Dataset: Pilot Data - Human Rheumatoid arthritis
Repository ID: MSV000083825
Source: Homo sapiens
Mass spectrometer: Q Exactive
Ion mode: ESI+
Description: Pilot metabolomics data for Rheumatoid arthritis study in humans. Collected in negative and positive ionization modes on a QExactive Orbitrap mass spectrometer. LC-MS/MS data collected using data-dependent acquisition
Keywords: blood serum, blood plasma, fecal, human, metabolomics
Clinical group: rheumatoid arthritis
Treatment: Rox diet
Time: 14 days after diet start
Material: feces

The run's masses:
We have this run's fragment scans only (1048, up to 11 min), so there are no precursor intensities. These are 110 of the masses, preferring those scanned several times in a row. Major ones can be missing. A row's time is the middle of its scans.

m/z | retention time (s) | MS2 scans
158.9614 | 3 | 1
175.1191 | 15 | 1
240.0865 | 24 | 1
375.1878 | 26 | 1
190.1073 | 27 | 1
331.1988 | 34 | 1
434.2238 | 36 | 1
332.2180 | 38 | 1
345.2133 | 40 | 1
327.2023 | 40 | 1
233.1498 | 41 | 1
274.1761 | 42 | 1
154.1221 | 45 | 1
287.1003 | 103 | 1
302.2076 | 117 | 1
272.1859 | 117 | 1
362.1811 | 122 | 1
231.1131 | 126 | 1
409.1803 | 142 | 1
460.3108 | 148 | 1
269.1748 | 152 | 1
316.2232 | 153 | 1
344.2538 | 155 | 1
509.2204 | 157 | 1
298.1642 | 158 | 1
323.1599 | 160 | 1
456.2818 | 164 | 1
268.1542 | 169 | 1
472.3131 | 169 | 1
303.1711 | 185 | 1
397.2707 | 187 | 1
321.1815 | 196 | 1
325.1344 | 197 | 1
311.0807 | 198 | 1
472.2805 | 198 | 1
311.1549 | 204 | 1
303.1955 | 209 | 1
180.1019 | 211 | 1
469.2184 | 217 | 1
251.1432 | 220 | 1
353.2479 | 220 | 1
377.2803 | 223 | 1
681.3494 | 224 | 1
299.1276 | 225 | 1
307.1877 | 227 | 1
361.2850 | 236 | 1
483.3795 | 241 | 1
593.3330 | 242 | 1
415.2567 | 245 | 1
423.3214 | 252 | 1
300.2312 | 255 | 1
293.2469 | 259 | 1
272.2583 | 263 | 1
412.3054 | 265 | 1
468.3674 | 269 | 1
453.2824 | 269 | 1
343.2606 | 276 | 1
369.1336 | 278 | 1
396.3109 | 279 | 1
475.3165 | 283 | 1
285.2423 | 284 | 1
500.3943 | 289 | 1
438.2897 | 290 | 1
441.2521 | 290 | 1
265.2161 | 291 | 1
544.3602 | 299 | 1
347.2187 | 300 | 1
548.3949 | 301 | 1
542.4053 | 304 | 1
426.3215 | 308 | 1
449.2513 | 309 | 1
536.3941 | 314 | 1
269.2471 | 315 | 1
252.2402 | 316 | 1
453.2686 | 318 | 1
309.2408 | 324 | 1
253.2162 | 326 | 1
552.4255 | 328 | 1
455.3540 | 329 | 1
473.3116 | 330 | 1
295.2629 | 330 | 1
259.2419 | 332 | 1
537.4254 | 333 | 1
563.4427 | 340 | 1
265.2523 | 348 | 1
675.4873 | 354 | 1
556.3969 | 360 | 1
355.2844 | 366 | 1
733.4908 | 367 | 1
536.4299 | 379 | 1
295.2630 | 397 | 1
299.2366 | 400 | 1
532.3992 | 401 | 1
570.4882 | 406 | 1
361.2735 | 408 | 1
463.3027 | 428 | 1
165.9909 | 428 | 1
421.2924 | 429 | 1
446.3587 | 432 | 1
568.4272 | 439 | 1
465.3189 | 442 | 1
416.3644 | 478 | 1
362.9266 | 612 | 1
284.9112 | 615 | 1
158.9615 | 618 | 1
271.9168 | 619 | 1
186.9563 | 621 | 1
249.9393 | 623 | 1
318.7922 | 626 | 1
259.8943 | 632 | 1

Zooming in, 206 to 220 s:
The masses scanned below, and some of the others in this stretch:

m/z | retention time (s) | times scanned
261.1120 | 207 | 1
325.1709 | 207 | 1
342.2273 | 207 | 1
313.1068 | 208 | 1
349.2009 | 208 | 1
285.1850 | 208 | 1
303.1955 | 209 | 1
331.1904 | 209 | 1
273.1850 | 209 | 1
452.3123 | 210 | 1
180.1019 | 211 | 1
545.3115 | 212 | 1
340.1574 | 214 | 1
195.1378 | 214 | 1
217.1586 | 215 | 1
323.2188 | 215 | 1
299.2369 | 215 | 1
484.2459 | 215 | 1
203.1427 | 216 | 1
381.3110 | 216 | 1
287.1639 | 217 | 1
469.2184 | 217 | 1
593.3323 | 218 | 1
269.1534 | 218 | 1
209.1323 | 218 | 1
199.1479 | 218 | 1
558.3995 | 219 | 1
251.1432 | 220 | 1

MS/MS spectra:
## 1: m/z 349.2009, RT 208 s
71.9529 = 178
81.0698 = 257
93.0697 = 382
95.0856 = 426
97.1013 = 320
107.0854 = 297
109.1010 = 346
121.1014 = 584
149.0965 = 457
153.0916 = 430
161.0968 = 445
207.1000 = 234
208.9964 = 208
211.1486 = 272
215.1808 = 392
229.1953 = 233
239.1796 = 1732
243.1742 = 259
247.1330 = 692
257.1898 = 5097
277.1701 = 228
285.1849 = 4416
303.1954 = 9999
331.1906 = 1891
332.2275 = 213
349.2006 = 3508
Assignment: C20H29O5+; most likely C20H28O5 as [M+H]+. No structure assigned. (p = 0.95).
Possible structures for C20H28O5 [M+H]+ (probability):
- Gibberellin A53, C=C1CC23CC1(O)CCC2C1(C)CCCC(C)(C(=O)O)C1C3C(=O)O 0.14
- C=C1C(=O)OC23CCC4C(C)(C(=O)O)CCCC4(C)C2CCC1(O)C3 0.09
- none of these 0.77
Fragment ions:
- 95.0856 = C7H11+
- 121.1014 = C9H13+
- 149.0965 = C10H13O+
- 153.0916 = C9H13O2+
- 161.0968 = C11H13O+
- 239.1796 = C18H23+
- 247.1330 = C15H19O3+
- 257.1898 = C18H25O+ (loss of C2H4O4)
- 285.1849 = C19H25O2+ (loss of CH2O2 + H2O)
- 303.1954 = C19H27O3+ (loss of CH2O2)
- 331.1906 = C20H27O4+ (loss of H2O)
- 349.2006 = C20H29O5+ precursor

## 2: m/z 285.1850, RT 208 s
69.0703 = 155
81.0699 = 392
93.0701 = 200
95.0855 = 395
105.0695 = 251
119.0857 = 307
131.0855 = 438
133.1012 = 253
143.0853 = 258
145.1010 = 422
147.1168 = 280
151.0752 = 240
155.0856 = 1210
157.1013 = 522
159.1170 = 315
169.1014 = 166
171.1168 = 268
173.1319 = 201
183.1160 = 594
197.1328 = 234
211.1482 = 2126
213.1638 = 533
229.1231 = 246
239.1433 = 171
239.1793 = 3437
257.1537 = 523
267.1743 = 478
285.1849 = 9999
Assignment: Ion formula C19H25O2+; adduct and structure open. (p = 1.00).
Fragment ions:
- 69.0703 = C5H9+
- 81.0699 = C6H9+
- 93.0701 = C7H9+
- 95.0855 = C7H11+
- 105.0695 = C8H9+
- 119.0857 = C9H11+
- 131.0855 = C10H11+
- 133.1012 = C10H13+
- 143.0853 = C11H11+
- 145.1010 = C11H13+
- 147.1168 = C11H15+
- 151.0752 = C9H11O2+
- 155.0856 = C12H11+
- 157.1013 = C12H13+
- 159.1170 = C12H15+
- 169.1014 = C13H13+
- 171.1168 = C13H15+
- 173.1319 = C13H17+
- 183.1160 = C14H15+
- 197.1328 = C15H17+ (loss of C4H8O2)
- 211.1482 = C16H19+ (loss of C3H6O2)
- 213.1638 = C16H21+ (loss of C3H4O2)
- 229.1231 = C15H17O2+ (loss of C4H8)
- 239.1433 = C17H19O+ (loss of C2H6O)
- 239.1793 = C18H23+ (loss of CH2O2)
- 257.1537 = C17H21O2+ (loss of C2H4)
- 267.1743 = C19H23O+ (loss of H2O)
- 285.1849 = C19H25O2+ precursor

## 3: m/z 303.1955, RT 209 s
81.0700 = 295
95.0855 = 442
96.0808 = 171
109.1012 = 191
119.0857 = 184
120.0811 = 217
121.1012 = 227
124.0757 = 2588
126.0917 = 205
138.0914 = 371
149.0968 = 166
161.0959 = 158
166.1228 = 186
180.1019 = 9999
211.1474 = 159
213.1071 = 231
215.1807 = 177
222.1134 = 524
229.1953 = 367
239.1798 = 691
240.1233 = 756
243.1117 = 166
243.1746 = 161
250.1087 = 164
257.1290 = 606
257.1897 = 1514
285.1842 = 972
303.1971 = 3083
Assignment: Ion formula C19H27O3+; adduct and structure open. A better scan would help confirm this. Some main peaks are unassigned, so the spectrum may be mixed.

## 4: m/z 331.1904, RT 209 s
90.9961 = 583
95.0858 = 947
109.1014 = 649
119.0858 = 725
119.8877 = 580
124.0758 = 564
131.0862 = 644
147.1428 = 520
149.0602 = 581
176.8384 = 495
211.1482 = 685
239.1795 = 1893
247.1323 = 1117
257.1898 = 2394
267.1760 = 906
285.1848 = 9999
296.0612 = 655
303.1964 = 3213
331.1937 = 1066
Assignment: Comes out with scan 1, and together they fit one molecule, C20H28O5, as [M+H]+ there and [M+H-H2O]+ here. So this ion is probably C20H27O4+.
Fragment ions:
- 95.0858 = C7H11+
- 109.1014 = C8H13+
- 119.0858 = C9H11+
- 131.0862 = C10H11+
- 149.0602 = C9H9O2+
- 211.1482 = C16H19+
- 239.1795 = C18H23+ (loss of C2H4O4)
- 247.1323 = C15H19O3+ (loss of C5H8O)
- 257.1898 = C18H25O+ (loss of C2H2O3)
- 285.1848 = C19H25O2+ (loss of CH2O2)
- 303.1964 = C19H27O3+ (loss of CO)
- 331.1937 = C20H27O4+ precursor

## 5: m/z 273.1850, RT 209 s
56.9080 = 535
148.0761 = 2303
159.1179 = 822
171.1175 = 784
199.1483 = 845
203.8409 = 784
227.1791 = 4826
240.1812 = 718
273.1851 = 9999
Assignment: Tentative composition C18H25O2+. (p = 0.74).
Possible structures (probability):
- Tanzawaic acid E, CC1C=CC2CC(C)(O)CC(C)C2C1C=CC=CC(=O)O as [M+H-H2O]+ 0.05
- O=C(O)C12CCCC1C1CCC3=CCCCC3=C1CC2 as [M+H]+ 0.04
- Allahabadolactone A, CC(O)C=CC1OC(=O)C2(C)C1C=CC1CC(C)CCC12 as [M+H-H2O]+ 0.03
- none of these 0.88
Fragment ions:
- 171.1175 = C13H15+
- 199.1483 = C15H19+ (loss of C3H6O2)
- 227.1791 = C17H23+ (loss of CH2O2)
- 273.1851 = C18H25O2+ precursor

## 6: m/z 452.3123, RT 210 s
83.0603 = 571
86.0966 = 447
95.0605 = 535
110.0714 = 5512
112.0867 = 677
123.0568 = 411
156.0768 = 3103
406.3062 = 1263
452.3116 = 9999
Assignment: C24H42N3O5+; most likely C24H41N3O5 as [M+H]+. No structure assigned. (p = 0.93). Likely class: Carboxylic acids and derivatives.
Possible structures for C24H41N3O5 [M+H]+ (probability):
- O=C(O)CCCCCCCCCCCCCCCCC(=O)NC(Cc1cnc[nH]1)C(=O)O (in silico) 0.12
- O=C(CCCCCCCC1OC1CCCCCCCCO)NC(Cc1cnc[nH]1)C(=O)O (in silico) 0.04
- none of these 0.84
Fragment ions:
- 83.0603 = C4H7N2+
- 86.0966 = C5H12N+
- 95.0605 = C5H7N2+
- 110.0714 = C5H8N3+
- 112.0867 = C5H10N3+
- 156.0768 = C6H10N3O2+
- 406.3062 = C23H40N3O3+ (loss of CH2O2)
- 452.3116 = C24H42N3O5+ precursor

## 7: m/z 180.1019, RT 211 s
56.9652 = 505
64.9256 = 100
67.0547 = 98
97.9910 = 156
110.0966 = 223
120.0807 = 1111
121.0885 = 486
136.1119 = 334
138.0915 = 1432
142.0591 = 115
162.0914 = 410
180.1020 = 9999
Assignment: Ion formula C10H14NO2+; adduct and structure open. (p = 0.99).
Fragment ions:
- 67.0547 = C5H7+
- 110.0966 = C7H12N+ (loss of C3H2O2)
- 120.0807 = C8H10N+ (loss of C2H4O2)
- 121.0885 = C8H11N+•
- 136.1119 = C9H14N+ (loss of CO2)
- 138.0915 = C8H12NO+ (loss of C2H2O)
- 162.0914 = C10H12NO+ (loss of H2O)
- 180.1020 = C10H14NO2+ precursor

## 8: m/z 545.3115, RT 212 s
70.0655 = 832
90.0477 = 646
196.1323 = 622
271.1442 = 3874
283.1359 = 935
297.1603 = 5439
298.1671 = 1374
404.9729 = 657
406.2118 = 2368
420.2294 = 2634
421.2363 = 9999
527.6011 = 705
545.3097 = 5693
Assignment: Low-mass fragments fit 70.0655 C4H8N+. Tentative formulas, best first: C32H41N4O4+, score 0.12.

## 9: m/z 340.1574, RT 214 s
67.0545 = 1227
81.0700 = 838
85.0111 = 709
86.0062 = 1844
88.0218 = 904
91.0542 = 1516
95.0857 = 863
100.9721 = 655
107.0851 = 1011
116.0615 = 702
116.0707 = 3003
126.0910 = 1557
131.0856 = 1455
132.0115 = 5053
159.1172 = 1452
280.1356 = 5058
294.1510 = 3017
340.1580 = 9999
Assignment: Tentative composition C17H26NO4S+. (p = 0.87). Likely class: Carboxylic acids and derivatives.
Fragment ions:
- 67.0545 = C5H7+
- 81.0700 = C6H9+
- 85.0111 = C4H5S+
- 86.0062 = C3H4NS+
- 88.0218 = C3H6NS+
- 91.0542 = C7H7+
- 95.0857 = C7H11+
- 107.0851 = C8H11+
- 116.0615 = C9H8+•
- 116.0707 = C5H10NO2+
- 126.0910 = C7H12NO+
- 131.0856 = C10H11+
- 132.0115 = C4H6NO2S+
- 159.1172 = C12H15+
- 280.1356 = C15H22NO2S+ (loss of C2H4O2)
- 340.1580 = C17H26NO4S+ precursor

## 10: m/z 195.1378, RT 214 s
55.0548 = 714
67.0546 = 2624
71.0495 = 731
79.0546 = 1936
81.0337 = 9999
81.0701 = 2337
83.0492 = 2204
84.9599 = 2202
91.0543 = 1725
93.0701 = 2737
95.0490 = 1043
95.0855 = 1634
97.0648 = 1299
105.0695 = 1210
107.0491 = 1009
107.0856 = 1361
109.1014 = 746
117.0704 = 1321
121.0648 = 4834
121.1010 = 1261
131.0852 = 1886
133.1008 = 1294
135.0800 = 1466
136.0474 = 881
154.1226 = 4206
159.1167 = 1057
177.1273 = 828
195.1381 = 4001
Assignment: C12H19O2+; most likely C12H18O2 as [M+H]+. No structure assigned. (p = 0.75).
Fragment ions:
- 55.0548 = C4H7+
- 67.0546 = C5H7+
- 71.0495 = C4H7O+
- 79.0546 = C6H7+
- 81.0337 = C5H5O+
- 81.0701 = C6H9+
- 83.0492 = C5H7O+
- 91.0543 = C7H7+
- 93.0701 = C7H9+
- 95.0490 = C6H7O+
- 95.0855 = C7H11+
- 97.0648 = C6H9O+ (loss of C6H10O)
- 105.0695 = C8H9+ (loss of C4H10O2)
- 107.0491 = C7H7O+ (loss of C5H12O)
- 107.0856 = C8H11+ (loss of C4H8O2)
- 109.1014 = C8H13+ (loss of C4H6O2)
- 117.0704 = C9H9+
- 121.0648 = C8H9O+ (loss of C4H10O)
- 121.1010 = C9H13+ (loss of C3H6O2)
- 131.0852 = C10H11+
- 133.1008 = C10H13+ (loss of C2H6O2)
- 135.0800 = C9H11O+ (loss of C3H8O)
- 159.1167 = C12H15+ (loss of 2 H2O)
- 177.1273 = C12H17O+ (loss of H2O)
- 195.1381 = C12H19O2+ precursor

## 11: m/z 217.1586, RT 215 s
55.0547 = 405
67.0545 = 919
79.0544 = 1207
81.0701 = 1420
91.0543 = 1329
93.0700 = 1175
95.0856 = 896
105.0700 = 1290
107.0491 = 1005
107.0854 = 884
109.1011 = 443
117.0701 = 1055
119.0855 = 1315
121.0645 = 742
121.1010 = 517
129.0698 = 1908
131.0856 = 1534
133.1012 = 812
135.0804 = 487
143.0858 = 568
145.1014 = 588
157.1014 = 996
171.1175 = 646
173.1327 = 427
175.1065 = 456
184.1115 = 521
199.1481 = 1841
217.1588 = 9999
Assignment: Precursor ion composition C15H21O+; no structure assigned.
Fragment ions:
- 55.0547 = C4H7+
- 67.0545 = C5H7+
- 79.0544 = C6H7+
- 81.0701 = C6H9+
- 91.0543 = C7H7+
- 93.0700 = C7H9+
- 95.0856 = C7H11+
- 105.0700 = C8H9+
- 107.0491 = C7H7O+
- 107.0854 = C8H11+
- 109.1011 = C8H13+
- 117.0701 = C9H9+
- 119.0855 = C9H11+ (loss of C6H10O)
- 121.0645 = C8H9O+ (loss of C7H12)
- 121.1010 = C9H13+ (loss of C6H8O)
- 129.0698 = C10H9+ (loss of C5H12O)
- 131.0856 = C10H11+ (loss of C5H10O)
- 133.1012 = C10H13+ (loss of C5H8O)
- 135.0804 = C9H11O+ (loss of C6H10)
- 143.0858 = C11H11+ (loss of C4H10O)
- 145.1014 = C11H13+ (loss of C4H8O)
- 157.1014 = C12H13+ (loss of C3H8O)
- 171.1175 = C13H15+ (loss of C2H6O)
- 173.1327 = C13H17+ (loss of C2H4O)
- 199.1481 = C15H19+ (loss of H2O)
- 217.1588 = C15H21O+ precursor

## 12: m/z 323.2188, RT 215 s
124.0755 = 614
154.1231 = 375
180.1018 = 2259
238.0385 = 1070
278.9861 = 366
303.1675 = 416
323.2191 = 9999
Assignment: Unassigned.

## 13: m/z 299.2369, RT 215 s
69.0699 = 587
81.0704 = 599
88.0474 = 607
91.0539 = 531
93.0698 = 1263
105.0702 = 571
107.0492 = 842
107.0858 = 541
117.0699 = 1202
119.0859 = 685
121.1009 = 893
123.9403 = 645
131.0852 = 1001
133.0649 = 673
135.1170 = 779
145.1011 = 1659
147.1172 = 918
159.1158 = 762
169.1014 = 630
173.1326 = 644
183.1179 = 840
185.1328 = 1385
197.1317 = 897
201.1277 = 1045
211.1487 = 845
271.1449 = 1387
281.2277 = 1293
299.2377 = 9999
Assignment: Ion formula C21H31O+; adduct and structure open. (p = 0.99).
Fragment ions:
- 69.0699 = C5H9+
- 81.0704 = C6H9+
- 91.0539 = C7H7+
- 93.0698 = C7H9+
- 105.0702 = C8H9+
- 107.0492 = C7H7O+
- 107.0858 = C8H11+
- 117.0699 = C9H9+
- 119.0859 = C9H11+
- 121.1009 = C9H13+
- 131.0852 = C10H11+
- 133.0649 = C9H9O+
- 135.1170 = C10H15+
- 145.1011 = C11H13+
- 147.1172 = C11H15+
- 159.1158 = C12H15+
- 169.1014 = C13H13+
- 173.1326 = C13H17+
- 185.1328 = C14H17+
- 197.1317 = C15H17+
- 201.1277 = C14H17O+ (loss of C7H14)
- 211.1487 = C16H19+ (loss of C5H12O)
- 299.2377 = C21H31O+ precursor

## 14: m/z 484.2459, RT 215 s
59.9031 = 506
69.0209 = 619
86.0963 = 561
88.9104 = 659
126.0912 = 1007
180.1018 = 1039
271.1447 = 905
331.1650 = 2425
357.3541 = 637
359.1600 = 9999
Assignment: Ion formula C26H34N3O6+; adduct and structure open. (p = 0.98). Likely class: Tetrapyrroles and derivatives.
Fragment ions:
- 86.0963 = C5H12N+
- 126.0912 = C7H12NO+
- 180.1018 = C10H14NO2+
- 271.1447 = C16H19N2O2+
- 331.1650 = C18H23N2O4+
- 359.1600 = C19H23N2O5+

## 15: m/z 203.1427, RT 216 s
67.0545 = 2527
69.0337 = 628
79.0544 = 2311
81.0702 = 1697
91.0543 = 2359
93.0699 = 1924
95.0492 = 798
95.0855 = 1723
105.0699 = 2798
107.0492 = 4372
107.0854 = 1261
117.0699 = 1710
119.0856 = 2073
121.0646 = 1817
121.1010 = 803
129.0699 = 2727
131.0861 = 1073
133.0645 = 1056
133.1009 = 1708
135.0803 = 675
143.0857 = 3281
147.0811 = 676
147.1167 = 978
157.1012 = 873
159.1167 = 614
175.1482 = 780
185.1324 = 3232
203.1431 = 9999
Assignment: Ion formula C14H19O+; adduct and structure open. (p = 1.00).
Fragment ions:
- 67.0545 = C5H7+
- 69.0337 = C4H5O+
- 79.0544 = C6H7+
- 81.0702 = C6H9+
- 91.0543 = C7H7+
- 93.0699 = C7H9+
- 95.0492 = C6H7O+
- 95.0855 = C7H11+
- 105.0699 = C8H9+ (loss of C6H10O)
- 107.0492 = C7H7O+ (loss of C7H12)
- 107.0854 = C8H11+ (loss of C6H8O)
- 117.0699 = C9H9+ (loss of C5H10O)
- 119.0856 = C9H11+ (loss of C5H8O)
- 121.0646 = C8H9O+ (loss of C6H10)
- 121.1010 = C9H13+ (loss of C5H6O)
- 129.0699 = C10H9+ (loss of C4H10O)
- 131.0861 = C10H11+ (loss of C4H8O)
- 133.0645 = C9H9O+ (loss of C5H10)
- 133.1009 = C10H13+ (loss of C4H6O)
- 135.0803 = C9H11O+ (loss of C5H8)
- 143.0857 = C11H11+ (loss of C3H8O)
- 147.0811 = C10H11O+ (loss of C4H8)
- 147.1167 = C11H15+ (loss of C3H4O)
- 157.1012 = C12H13+ (loss of C2H6O)
- 159.1167 = C12H15+ (loss of C2H4O)
- 175.1482 = C13H19+ (loss of CO)
- 185.1324 = C14H17+ (loss of H2O)
- 203.1431 = C14H19O+ precursor

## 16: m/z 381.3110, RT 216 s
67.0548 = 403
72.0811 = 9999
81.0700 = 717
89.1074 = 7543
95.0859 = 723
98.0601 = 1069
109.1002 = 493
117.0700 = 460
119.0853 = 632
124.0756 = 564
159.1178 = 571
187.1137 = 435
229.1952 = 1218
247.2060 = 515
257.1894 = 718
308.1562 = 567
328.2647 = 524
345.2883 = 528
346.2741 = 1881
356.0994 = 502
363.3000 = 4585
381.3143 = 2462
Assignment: C22H41N2O3+; most likely C22H40N2O3 as [M+H]+. No structure assigned. (p = 0.81).
Possible structures for C22H40N2O3 [M+H]+ (probability):
- CCCCCC(O)C=CC1CCC(=O)C1CCCCC(=O)NCCCCN (in silico) 0.11
- none of these 0.89
Fragment ions:
- 67.0548 = C5H7+
- 72.0811 = C4H10N+
- 81.0700 = C6H9+
- 89.1074 = C4H13N2+
- 95.0859 = C7H11+
- 98.0601 = C5H8NO+
- 117.0700 = C9H9+
- 119.0853 = C9H11+
- 124.0756 = C7H10NO+
- 159.1178 = C12H15+
- 247.2060 = C17H27O+
- 328.2647 = C22H34NO+ (loss of 2 H2O + NH3)
- 346.2741 = C22H36NO2+ (loss of H2O + NH3)
- 363.3000 = C22H39N2O2+ (loss of H2O)
- 381.3143 = C22H41N2O3+ precursor

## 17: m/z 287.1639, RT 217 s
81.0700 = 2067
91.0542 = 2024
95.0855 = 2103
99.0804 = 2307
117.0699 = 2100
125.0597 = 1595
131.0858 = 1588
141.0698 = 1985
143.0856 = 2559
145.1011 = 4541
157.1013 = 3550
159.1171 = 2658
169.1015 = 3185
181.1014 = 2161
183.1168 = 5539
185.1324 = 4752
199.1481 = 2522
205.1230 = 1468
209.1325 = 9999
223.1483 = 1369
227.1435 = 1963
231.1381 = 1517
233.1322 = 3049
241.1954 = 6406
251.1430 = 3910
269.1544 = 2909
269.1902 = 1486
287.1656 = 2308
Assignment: C18H23O3+; most likely C18H22O3 as [M+H]+. No structure assigned. (p = 0.75).
Possible structures for C18H22O3 [M+H]+ (probability):
- 6-[2-(2-cyclopentylphenyl)ethenyl]-4-hydroxyoxan-2-one, O=C1CC(O)CC(C=Cc2ccccc2C2CCCC2)O1 0.10
- O=C1CC(O)CC2(CCC3c4ccccc4CCC3C2)O1 0.03
- none of these 0.87
Fragment ions:
- 81.0700 = C6H9+
- 91.0542 = C7H7+
- 95.0855 = C7H11+
- 99.0804 = C6H11O+
- 117.0699 = C9H9+
- 125.0597 = C7H9O2+
- 131.0858 = C10H11+
- 141.0698 = C11H9+
- 143.0856 = C11H11+
- 145.1011 = C11H13+
- 157.1013 = C12H13+
- 159.1171 = C12H15+
- 169.1015 = C13H13+
- 181.1014 = C14H13+
- 183.1168 = C14H15+
- 185.1324 = C14H17+
- 199.1481 = C15H19+ (loss of C3H4O3)
- 205.1230 = C13H17O2+ (loss of C5H6O)
- 209.1325 = C16H17+ (loss of C2H6O3)
- 223.1483 = C17H19+ (loss of CH2O2 + H2O)
- 227.1435 = C16H19O+ (loss of C2H4O2)
- 231.1381 = C15H19O2+ (loss of C3H4O)
- 233.1322 = C18H17+ (loss of 3 H2O)
- 251.1430 = C18H19O+ (loss of 2 H2O)
- 269.1544 = C18H21O2+ (loss of H2O)
- 287.1656 = C18H23O3+ precursor

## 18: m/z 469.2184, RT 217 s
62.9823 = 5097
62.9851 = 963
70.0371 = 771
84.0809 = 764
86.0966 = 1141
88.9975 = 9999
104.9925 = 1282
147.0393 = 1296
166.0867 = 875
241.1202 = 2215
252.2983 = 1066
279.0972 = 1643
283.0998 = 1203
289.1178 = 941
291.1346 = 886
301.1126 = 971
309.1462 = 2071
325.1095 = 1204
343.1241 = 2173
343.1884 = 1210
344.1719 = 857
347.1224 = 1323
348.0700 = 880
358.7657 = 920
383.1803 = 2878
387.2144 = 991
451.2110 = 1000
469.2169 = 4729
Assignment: Low-mass fragments fit 166.0867 C9H12NO2+, 86.0966 C5H12N+, 84.0809 C5H10N+.

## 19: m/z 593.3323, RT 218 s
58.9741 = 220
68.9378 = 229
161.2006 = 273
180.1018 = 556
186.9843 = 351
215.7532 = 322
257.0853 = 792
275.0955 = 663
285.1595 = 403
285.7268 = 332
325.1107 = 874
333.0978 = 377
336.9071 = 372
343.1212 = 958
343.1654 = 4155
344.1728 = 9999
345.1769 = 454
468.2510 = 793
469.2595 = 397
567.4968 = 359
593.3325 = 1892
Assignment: C33H45N4O6+; most likely C33H44N4O6 as [M+H]+. No structure assigned. (p = 0.71). Likely class: Tetrapyrroles and derivatives.
Possible structures for C33H44N4O6 [M+H]+ (probability):
- CCC1=C(C)C(Cc2[nH]c(C=C3N=C(CC4NC(=O)C(C)C4CC)C(C)=C3CCC(=O)O)c(CCC(=O)O)c2C)NC1=O (in silico) 0.16
- none of these 0.84
Fragment ions:
- 180.1018 = C10H14NO2+
- 285.1595 = C17H21N2O2+
- 343.1654 = C19H23N2O4+
- 344.1728 = C19H24N2O4+•
- 593.3325 = C33H45N4O6+ precursor

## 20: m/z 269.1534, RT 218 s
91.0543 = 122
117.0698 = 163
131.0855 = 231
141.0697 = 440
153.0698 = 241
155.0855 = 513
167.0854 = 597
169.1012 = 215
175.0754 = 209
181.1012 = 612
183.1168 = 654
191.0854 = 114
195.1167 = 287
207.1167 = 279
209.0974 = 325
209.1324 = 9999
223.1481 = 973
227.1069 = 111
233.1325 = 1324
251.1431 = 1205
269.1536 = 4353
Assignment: Appears at about the same time as scan 17, and the two masses fit one molecule, C18H22O3, as [M+H]+ there and [M+H-H2O]+ here. That would make the ion C18H21O2+.
Fragment ions:
- 141.0697 = C11H9+
- 155.0855 = C12H11+
- 167.0854 = C13H11+
- 181.1012 = C14H13+ (loss of C4H8O2)
- 183.1168 = C14H15+ (loss of C4H6O2)
- 209.1324 = C16H17+ (loss of C2H4O2)
- 223.1481 = C17H19+ (loss of CH2O2)
- 233.1325 = C18H17+ (loss of 2 H2O)
- 251.1431 = C18H19O+ (loss of H2O)
- 269.1536 = C18H21O2+ precursor

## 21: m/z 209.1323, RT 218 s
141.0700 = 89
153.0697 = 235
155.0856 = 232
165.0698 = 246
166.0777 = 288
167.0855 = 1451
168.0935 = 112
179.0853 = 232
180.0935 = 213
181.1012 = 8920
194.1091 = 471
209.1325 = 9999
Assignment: Ion formula C16H17+; adduct and structure open. (p = 0.99).
Fragment ions:
- 167.0855 = C13H11+ (loss of C3H6)
- 181.1012 = C14H13+ (loss of C2H4)
- 209.1325 = C16H17+ precursor

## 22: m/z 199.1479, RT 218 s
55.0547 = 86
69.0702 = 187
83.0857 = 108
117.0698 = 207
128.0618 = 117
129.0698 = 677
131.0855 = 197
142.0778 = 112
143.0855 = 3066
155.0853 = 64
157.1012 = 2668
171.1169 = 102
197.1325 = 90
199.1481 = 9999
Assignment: Ion formula C15H19+; adduct and structure open. (p = 1.00).
Fragment ions:
- 69.0702 = C5H9+
- 117.0698 = C9H9+ (loss of C6H10)
- 129.0698 = C10H9+ (loss of C5H10)
- 131.0855 = C10H11+ (loss of C5H8)
- 143.0855 = C11H11+ (loss of C4H8)
- 157.1012 = C12H13+ (loss of C3H6)
- 199.1481 = C15H19+ precursor

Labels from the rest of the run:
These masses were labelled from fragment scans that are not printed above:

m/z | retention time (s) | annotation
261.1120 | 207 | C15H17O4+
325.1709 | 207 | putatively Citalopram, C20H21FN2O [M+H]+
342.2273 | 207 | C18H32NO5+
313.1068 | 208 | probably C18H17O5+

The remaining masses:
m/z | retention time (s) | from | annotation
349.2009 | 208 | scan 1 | probably C20H28O5 [M+H]+
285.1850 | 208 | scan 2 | C19H25O2+
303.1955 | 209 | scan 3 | probably C19H27O3+ (the spectrum may be mixed)
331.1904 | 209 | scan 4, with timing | probably [M+H-H2O]+ of the molecule that gives 349.2009 (C20H28O5)
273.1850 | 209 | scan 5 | tentatively C18H25O2+
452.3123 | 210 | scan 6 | probably C24H41N3O5 [M+H]+
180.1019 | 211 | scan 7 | C10H14NO2+
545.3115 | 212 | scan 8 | not assigned
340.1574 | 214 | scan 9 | tentatively C17H26NO4S+
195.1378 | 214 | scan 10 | probably C12H18O2 [M+H]+
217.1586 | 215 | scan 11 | C15H21O+
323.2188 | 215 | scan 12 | not assigned
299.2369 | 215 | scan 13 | C21H31O+
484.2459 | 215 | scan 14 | C26H34N3O6+
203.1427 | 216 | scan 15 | C14H19O+
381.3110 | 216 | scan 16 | probably C22H40N2O3 [M+H]+
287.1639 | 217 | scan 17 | probably C18H22O3 [M+H]+
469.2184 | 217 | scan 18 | not assigned
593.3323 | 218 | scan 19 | probably C33H44N4O6 [M+H]+
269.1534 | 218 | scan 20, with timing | probably [M+H-H2O]+ of the molecule that gives 287.1639 (C18H22O3)
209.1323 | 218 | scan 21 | C16H17+
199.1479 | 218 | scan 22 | C15H19+
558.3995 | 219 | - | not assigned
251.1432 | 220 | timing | probably [M+H-2H2O]+ of the molecule that gives 287.1639 (C18H22O3)

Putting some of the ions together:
- At 208 s, 2 masses probably come from one molecule, C20H28O5: 349.2009 [M+H]+ and 331.1904 [M+H-H2O]+.
- At 217 s, 3 masses probably come from one molecule, C18H22O3: 287.1639 [M+H]+, 269.1534 [M+H-H2O]+ and 251.1432 [M+H-2H2O]+.